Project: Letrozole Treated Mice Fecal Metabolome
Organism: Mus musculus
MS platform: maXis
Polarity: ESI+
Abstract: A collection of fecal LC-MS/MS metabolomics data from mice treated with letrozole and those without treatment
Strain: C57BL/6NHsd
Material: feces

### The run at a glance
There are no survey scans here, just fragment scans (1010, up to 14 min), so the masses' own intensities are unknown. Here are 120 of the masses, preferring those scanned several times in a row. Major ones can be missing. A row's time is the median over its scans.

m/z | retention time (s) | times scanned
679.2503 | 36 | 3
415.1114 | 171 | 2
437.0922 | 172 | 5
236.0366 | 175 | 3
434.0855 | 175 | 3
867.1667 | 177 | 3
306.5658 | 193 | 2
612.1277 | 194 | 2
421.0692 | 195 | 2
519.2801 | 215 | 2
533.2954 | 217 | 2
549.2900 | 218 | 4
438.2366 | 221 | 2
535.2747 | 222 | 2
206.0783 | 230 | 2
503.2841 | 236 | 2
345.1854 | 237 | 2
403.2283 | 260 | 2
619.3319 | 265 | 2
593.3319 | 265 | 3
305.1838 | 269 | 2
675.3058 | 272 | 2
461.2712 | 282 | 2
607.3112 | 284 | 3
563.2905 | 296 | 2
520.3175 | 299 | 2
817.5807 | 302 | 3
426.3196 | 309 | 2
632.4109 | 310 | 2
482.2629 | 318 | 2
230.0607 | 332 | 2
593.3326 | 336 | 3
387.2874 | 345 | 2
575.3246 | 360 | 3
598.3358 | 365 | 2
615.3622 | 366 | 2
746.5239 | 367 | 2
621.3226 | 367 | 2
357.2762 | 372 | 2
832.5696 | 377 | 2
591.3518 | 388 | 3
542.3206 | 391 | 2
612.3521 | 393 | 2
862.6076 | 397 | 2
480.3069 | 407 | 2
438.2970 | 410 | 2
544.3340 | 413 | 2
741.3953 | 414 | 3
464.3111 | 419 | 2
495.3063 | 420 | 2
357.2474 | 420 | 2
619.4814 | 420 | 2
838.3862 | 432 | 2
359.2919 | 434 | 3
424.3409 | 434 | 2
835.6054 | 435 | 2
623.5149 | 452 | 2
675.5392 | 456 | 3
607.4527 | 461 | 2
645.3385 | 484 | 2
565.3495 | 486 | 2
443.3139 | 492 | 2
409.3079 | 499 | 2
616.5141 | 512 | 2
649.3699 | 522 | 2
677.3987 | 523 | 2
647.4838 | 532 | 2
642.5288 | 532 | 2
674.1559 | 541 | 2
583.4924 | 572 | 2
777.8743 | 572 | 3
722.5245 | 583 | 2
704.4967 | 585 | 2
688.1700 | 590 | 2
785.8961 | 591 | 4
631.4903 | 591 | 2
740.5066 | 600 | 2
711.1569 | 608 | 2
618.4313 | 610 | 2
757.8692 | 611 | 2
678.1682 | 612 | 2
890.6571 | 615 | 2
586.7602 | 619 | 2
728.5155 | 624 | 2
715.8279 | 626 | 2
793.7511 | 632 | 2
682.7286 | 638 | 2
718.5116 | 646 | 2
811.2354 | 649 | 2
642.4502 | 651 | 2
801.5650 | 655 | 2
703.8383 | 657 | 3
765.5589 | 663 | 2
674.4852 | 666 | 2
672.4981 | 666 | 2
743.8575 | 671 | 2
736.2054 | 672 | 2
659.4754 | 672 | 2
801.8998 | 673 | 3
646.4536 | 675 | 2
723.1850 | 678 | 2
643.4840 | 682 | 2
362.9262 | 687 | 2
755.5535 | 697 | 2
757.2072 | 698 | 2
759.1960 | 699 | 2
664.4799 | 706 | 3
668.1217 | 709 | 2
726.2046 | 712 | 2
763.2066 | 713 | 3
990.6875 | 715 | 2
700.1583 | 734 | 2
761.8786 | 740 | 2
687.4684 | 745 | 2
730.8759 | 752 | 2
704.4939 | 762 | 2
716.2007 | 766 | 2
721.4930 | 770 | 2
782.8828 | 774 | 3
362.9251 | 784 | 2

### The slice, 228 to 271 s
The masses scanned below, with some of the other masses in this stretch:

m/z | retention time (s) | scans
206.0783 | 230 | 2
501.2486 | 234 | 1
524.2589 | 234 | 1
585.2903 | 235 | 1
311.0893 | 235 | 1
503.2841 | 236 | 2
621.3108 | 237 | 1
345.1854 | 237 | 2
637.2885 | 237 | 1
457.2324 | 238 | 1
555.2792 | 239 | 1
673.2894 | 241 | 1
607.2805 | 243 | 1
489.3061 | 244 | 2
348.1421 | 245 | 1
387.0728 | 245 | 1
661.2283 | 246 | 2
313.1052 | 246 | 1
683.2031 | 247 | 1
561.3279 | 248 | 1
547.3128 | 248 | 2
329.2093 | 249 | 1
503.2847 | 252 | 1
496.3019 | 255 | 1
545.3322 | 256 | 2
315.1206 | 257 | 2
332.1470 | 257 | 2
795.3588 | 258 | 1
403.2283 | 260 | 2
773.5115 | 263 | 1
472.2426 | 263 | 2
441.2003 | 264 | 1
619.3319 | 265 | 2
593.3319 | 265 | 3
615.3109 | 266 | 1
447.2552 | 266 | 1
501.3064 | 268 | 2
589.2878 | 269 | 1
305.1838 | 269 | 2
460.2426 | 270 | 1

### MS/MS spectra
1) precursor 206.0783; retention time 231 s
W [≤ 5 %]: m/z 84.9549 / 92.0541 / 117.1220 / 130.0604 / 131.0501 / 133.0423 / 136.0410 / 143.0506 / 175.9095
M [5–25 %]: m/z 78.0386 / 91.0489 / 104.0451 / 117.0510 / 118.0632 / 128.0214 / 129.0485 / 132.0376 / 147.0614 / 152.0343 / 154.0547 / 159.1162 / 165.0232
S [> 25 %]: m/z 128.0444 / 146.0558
C9H13NNaO3+; most likely C9H13NO3 as [M+Na]+. No structure assigned. This scan alone may not settle the call.
Annotated peaks:
  104.0451 = C5H7NNa+
  118.0632 = C8H8N+
  130.0604 = C7H9NNa+ (loss of C2H4O3)
  146.0558 = C7H9NNaO+ (loss of C2H4O2)

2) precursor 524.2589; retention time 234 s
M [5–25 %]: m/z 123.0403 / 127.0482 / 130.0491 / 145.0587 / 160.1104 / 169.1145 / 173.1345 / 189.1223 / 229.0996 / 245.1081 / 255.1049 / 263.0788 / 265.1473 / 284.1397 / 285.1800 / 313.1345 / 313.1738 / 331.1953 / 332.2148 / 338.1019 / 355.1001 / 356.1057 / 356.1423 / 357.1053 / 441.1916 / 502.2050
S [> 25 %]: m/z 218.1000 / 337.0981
Small ions: 160.1104 C11H14N+, 145.0587 C5H9N2O3+, 130.0491 C5H8NO3+, 127.0482 C5H7N2O2+. No confident formula. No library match.

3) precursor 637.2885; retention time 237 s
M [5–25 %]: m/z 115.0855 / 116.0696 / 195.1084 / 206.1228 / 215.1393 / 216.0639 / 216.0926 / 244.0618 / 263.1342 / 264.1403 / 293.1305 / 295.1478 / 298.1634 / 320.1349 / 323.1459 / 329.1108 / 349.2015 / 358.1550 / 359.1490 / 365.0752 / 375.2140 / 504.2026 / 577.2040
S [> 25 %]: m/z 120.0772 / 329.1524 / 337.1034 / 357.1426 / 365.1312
Small ions: 116.0696 C5H10NO2+, 115.0855 C5H11N2O+. No confident formula. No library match.

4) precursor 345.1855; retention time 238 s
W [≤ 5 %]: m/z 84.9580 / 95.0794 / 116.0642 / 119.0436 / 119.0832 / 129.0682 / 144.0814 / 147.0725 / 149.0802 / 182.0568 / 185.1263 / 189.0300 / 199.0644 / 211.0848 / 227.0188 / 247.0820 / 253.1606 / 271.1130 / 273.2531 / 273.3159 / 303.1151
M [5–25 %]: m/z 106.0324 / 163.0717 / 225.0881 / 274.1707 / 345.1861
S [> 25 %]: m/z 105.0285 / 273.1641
C15H30NaO7+; most likely C15H30O7 as [M+Na]+. No structure assigned. This scan alone may not settle the call.
Annotated peaks:
  273.1641 = C12H26NaO5+ (loss of C3H4O2)
  345.1861 = C15H30NaO7+ (precursor)
Candidates for C15H30O7 [M+Na]+, with the chance of each:
  CCCCOCCOCCOCCOCCOCCC(=O)O, p=0.21
  CC(O)COC(C)COC(C)COC(C)COCCC(=O)O, p=0.06
  CC(O)COC(C)COC(C)COC(C)COC(C)C(=O)O (in silico), p=0.05
  not listed, p=0.68

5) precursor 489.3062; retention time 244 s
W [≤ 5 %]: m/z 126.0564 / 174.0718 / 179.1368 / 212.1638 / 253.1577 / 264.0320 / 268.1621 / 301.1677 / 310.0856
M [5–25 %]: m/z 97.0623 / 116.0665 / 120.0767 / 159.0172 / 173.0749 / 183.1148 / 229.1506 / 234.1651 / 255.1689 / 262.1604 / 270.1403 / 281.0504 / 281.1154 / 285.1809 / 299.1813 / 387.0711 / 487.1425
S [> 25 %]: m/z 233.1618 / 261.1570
C26H41N4O5+; most likely C26H40N4O5 as [M+H]+. No structure assigned.
Annotated peaks:
  179.1368 = C7H19N2O3+
  183.1148 = C14H15+
  229.1506 = C11H21N2O3+
  233.1618 = C14H21N2O+
  255.1689 = C13H23N2O3+
  261.1570 = C15H21N2O2+
  268.1621 = C13H22N3O3+
  270.1403 = C12H20N3O4+
  285.1809 = C19H25O2+

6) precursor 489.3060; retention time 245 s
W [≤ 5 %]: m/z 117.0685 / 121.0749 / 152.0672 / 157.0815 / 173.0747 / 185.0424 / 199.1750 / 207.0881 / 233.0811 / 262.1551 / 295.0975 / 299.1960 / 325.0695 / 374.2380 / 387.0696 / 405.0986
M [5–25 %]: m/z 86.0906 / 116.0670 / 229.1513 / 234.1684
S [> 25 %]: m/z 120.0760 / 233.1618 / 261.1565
C26H41N4O5+; most likely C26H40N4O5 as [M+H]+. No structure assigned. This scan alone may not settle the call.
Annotated peaks:
  120.0760 = C3H10N3O2+
  229.1513 = C11H21N2O3+
  233.1618 = C14H21N2O+
  234.1684 = C11H24NO4+
  261.1565 = C15H21N2O2+

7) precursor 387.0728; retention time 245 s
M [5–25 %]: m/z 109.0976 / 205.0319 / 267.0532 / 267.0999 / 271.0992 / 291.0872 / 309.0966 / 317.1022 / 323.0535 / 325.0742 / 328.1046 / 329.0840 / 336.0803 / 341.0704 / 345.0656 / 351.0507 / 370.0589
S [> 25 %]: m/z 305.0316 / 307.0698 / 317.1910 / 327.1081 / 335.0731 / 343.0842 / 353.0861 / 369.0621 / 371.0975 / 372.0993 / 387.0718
Mass differences fit 2 H2O to 351.0507, CH2O2 + H2O to 323.0535. No confident formula. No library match.

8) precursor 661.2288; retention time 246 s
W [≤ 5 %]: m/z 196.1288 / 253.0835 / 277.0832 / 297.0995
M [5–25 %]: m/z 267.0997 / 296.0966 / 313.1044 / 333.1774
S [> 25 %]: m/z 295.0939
Ion formula probably C36H37O12+.
Annotated peaks:
  253.0835 = C16H13O3+
  267.0997 = C17H15O3+
  295.0939 = C18H15O4+
  313.1044 = C18H17O5+

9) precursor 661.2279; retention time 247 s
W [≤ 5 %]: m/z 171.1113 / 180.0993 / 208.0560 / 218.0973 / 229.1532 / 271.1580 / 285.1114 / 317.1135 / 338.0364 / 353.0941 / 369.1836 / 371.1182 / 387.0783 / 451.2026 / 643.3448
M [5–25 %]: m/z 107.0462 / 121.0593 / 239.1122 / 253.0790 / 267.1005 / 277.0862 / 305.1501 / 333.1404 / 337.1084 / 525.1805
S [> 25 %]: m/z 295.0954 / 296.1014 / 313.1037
Ion formula C36H37O12+; adduct and structure open. Another ion of the same compound would help confirm this.

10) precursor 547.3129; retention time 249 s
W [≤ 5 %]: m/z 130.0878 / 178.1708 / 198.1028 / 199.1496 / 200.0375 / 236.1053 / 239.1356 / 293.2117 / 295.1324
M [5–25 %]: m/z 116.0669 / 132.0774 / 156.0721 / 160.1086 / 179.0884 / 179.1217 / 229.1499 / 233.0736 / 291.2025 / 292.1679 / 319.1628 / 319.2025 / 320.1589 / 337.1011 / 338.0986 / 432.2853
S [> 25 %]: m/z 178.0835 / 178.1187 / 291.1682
C28H43N4O7+; most likely C28H42N4O7 as [M+H]+. No structure assigned. This scan alone may not settle the call.
Annotated peaks:
  178.0835 = C10H12NO2+
  233.0736 = C8H13N2O6+
  291.1682 = C16H23N2O3+
  291.2025 = C17H27N2O2+
  292.1679 = C20H22NO+
  319.1628 = C17H23N2O4+
  319.2025 = C23H27O+
  337.1011 = C15H17N2O7+

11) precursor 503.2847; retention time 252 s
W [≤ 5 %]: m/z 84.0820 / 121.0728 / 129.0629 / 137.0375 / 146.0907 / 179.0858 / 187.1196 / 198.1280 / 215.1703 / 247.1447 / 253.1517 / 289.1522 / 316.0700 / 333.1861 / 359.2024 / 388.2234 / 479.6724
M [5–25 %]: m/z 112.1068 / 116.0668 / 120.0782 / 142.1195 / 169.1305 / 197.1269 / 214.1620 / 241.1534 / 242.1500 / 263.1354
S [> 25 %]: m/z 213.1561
C26H39N4O6+; most likely C26H38N4O6 as [M+H]+. No structure assigned.
Annotated peaks:
  169.1305 = C9H17N2O+
  197.1269 = C10H17N2O2+
  213.1561 = C11H21N2O2+
  241.1534 = C12H21N2O3+
  247.1447 = C19H19+
  263.1354 = C14H19N2O3+

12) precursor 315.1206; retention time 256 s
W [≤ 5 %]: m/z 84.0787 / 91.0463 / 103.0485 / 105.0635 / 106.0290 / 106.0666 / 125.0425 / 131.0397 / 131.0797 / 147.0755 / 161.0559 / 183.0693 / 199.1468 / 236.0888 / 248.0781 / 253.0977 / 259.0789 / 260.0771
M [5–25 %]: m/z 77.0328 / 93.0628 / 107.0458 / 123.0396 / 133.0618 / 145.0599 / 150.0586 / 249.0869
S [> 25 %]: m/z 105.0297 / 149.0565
Ion formula C18H19O5+; adduct and structure open. Much of the strong signal is not assigned to this ion.

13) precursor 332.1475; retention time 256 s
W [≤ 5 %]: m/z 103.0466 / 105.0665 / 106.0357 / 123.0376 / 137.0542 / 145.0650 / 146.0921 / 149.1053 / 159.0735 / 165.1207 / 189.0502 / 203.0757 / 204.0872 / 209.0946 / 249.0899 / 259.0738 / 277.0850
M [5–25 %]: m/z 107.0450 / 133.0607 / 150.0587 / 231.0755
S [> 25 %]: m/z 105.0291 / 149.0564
Ion formula probably C18H22NO5+. Another ion of the same compound would help confirm this. Much of the strong signal is not assigned to this ion.

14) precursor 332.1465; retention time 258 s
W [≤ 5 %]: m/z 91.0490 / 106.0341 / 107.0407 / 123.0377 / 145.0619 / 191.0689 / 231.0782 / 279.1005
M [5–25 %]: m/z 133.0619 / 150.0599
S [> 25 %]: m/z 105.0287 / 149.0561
Ion formula C18H22NO5+; adduct and structure open. This scan alone may not settle the call. Much of the strong signal is not assigned to this ion.

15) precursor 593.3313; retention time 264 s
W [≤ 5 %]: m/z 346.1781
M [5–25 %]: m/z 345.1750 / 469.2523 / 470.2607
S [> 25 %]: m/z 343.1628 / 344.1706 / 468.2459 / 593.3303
C33H45N4O6+; most likely C33H44N4O6 as [M+H]+. No structure assigned.
Annotated peaks:
  343.1628 = C19H23N2O4+
  344.1706 = C22H22N3O+
  469.2523 = C28H37O6+
  593.3303 = C33H45N4O6+ (precursor)
Candidates for C33H44N4O6 [M+H]+, with the chance of each:
  CCC1=C(C)C(Cc2[nH]c(C=C3N=C(CC4NC(=O)C(C)C4CC)C(C)=C3CCC(=O)O)c(CCC(=O)O)c2C)NC1=O (in silico), p=0.16
  not listed, p=0.84

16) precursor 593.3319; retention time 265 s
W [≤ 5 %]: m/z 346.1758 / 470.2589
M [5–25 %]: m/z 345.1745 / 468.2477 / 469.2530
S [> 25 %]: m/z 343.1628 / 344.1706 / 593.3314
C33H45N4O6+; most likely C33H44N4O6 as [M+H]+. No structure assigned. Class: Tetrapyrroles and derivatives.
Annotated peaks:
  343.1628 = C19H23N2O4+
  344.1706 = C22H22N3O+
  468.2477 = C31H34NO3+
  469.2530 = C28H37O6+
  593.3314 = C33H45N4O6+ (precursor)
Candidates for C33H44N4O6 [M+H]+, with the chance of each:
  CCC1=C(C)C(Cc2[nH]c(C=C3N=C(CC4NC(=O)C(C)C4CC)C(C)=C3CCC(=O)O)c(CCC(=O)O)c2C)NC1=O (in silico), p=0.16
  not listed, p=0.84

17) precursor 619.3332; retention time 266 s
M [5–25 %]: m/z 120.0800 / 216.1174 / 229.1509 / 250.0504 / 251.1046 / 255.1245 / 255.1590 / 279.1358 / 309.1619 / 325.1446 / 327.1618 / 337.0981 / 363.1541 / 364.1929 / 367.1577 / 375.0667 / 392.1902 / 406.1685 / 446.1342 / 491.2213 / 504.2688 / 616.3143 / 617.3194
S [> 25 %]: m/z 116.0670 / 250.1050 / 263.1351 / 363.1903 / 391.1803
Small ions: 120.0800 C8H10N+. No confident formula. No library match.

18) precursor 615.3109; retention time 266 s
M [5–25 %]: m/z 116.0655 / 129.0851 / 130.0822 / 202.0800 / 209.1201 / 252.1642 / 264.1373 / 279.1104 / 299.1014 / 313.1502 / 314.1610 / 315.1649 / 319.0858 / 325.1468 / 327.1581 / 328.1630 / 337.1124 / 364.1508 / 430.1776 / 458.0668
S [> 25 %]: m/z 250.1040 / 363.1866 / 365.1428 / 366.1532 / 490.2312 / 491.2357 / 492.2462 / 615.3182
Elutes with scan 15, and the two masses fit one molecule, C33H44N4O6, as [M+H]+ there and [M+Na]+ here. Without that clue: No confident formula. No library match.

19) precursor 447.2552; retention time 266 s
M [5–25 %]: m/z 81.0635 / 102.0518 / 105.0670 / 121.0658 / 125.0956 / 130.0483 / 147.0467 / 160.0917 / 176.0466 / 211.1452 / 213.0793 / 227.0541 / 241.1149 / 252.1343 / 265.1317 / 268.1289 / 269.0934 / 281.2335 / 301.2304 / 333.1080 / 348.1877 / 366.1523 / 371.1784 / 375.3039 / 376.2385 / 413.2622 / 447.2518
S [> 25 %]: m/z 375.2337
Small ions: 130.0483 C5H8NO3+, 125.0956 C8H13O+. No confident formula. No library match.

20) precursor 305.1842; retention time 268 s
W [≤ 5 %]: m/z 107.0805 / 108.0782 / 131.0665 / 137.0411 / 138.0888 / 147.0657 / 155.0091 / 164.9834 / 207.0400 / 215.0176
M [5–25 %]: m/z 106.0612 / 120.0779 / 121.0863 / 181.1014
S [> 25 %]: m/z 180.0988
Formula candidates: C17H25N2O3+, score 0.41. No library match.

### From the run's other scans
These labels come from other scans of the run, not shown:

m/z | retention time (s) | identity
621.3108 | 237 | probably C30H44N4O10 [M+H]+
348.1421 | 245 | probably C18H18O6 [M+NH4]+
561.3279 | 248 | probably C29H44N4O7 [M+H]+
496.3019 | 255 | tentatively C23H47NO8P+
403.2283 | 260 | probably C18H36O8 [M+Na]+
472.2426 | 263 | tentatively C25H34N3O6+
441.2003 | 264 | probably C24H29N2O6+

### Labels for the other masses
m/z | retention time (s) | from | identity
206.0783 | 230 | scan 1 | probably C9H13NO3 [M+Na]+
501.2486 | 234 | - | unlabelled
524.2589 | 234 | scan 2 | unlabelled
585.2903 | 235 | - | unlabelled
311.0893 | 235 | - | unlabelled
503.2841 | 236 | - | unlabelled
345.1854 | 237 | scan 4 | probably C15H30O7 [M+Na]+
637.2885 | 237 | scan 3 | unlabelled
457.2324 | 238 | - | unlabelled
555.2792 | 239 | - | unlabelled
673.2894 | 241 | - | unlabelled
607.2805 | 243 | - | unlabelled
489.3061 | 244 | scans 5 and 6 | probably C26H40N4O5 [M+H]+
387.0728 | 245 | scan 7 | unlabelled
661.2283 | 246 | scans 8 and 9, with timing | probably [2M+H]+ of the molecule that gives 348.1421 (C18H18O6)
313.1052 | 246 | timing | probably [M+H-H2O]+ of the molecule that gives 348.1421 (C18H18O6)
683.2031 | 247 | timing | probably [2M+Na]+ of the molecule that gives 348.1421 (C18H18O6)
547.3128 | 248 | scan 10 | probably C28H42N4O7 [M+H]+
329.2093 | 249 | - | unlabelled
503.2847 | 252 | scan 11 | probably C26H38N4O6 [M+H]+
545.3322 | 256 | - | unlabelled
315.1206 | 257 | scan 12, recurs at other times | probably C18H19O5+ (the spectrum may be mixed) (perhaps background, or a peak's tail)
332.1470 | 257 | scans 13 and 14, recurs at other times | tentatively C18H22NO5+ (the spectrum may be mixed) (perhaps background, or a peak's tail)
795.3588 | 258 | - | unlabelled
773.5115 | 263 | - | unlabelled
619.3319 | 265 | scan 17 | unlabelled
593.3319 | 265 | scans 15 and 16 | probably C33H44N4O6 [M+H]+
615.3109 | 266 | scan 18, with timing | probably [M+Na]+ of the molecule that gives 593.3319 (C33H44N4O6)
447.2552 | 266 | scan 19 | unlabelled
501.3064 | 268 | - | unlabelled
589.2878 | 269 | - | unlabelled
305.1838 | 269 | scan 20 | unlabelled
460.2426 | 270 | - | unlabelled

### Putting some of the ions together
- At 245 s, 4 masses probably come from one molecule, C18H18O6: 348.1421 [M+NH4]+, 313.1052 [M+H-H2O]+, 661.2283 [2M+H]+ and 683.2031 [2M+Na]+.
- At 265 s, 2 masses probably come from one molecule, C33H44N4O6: 593.3319 [M+H]+ and 615.3109 [M+Na]+.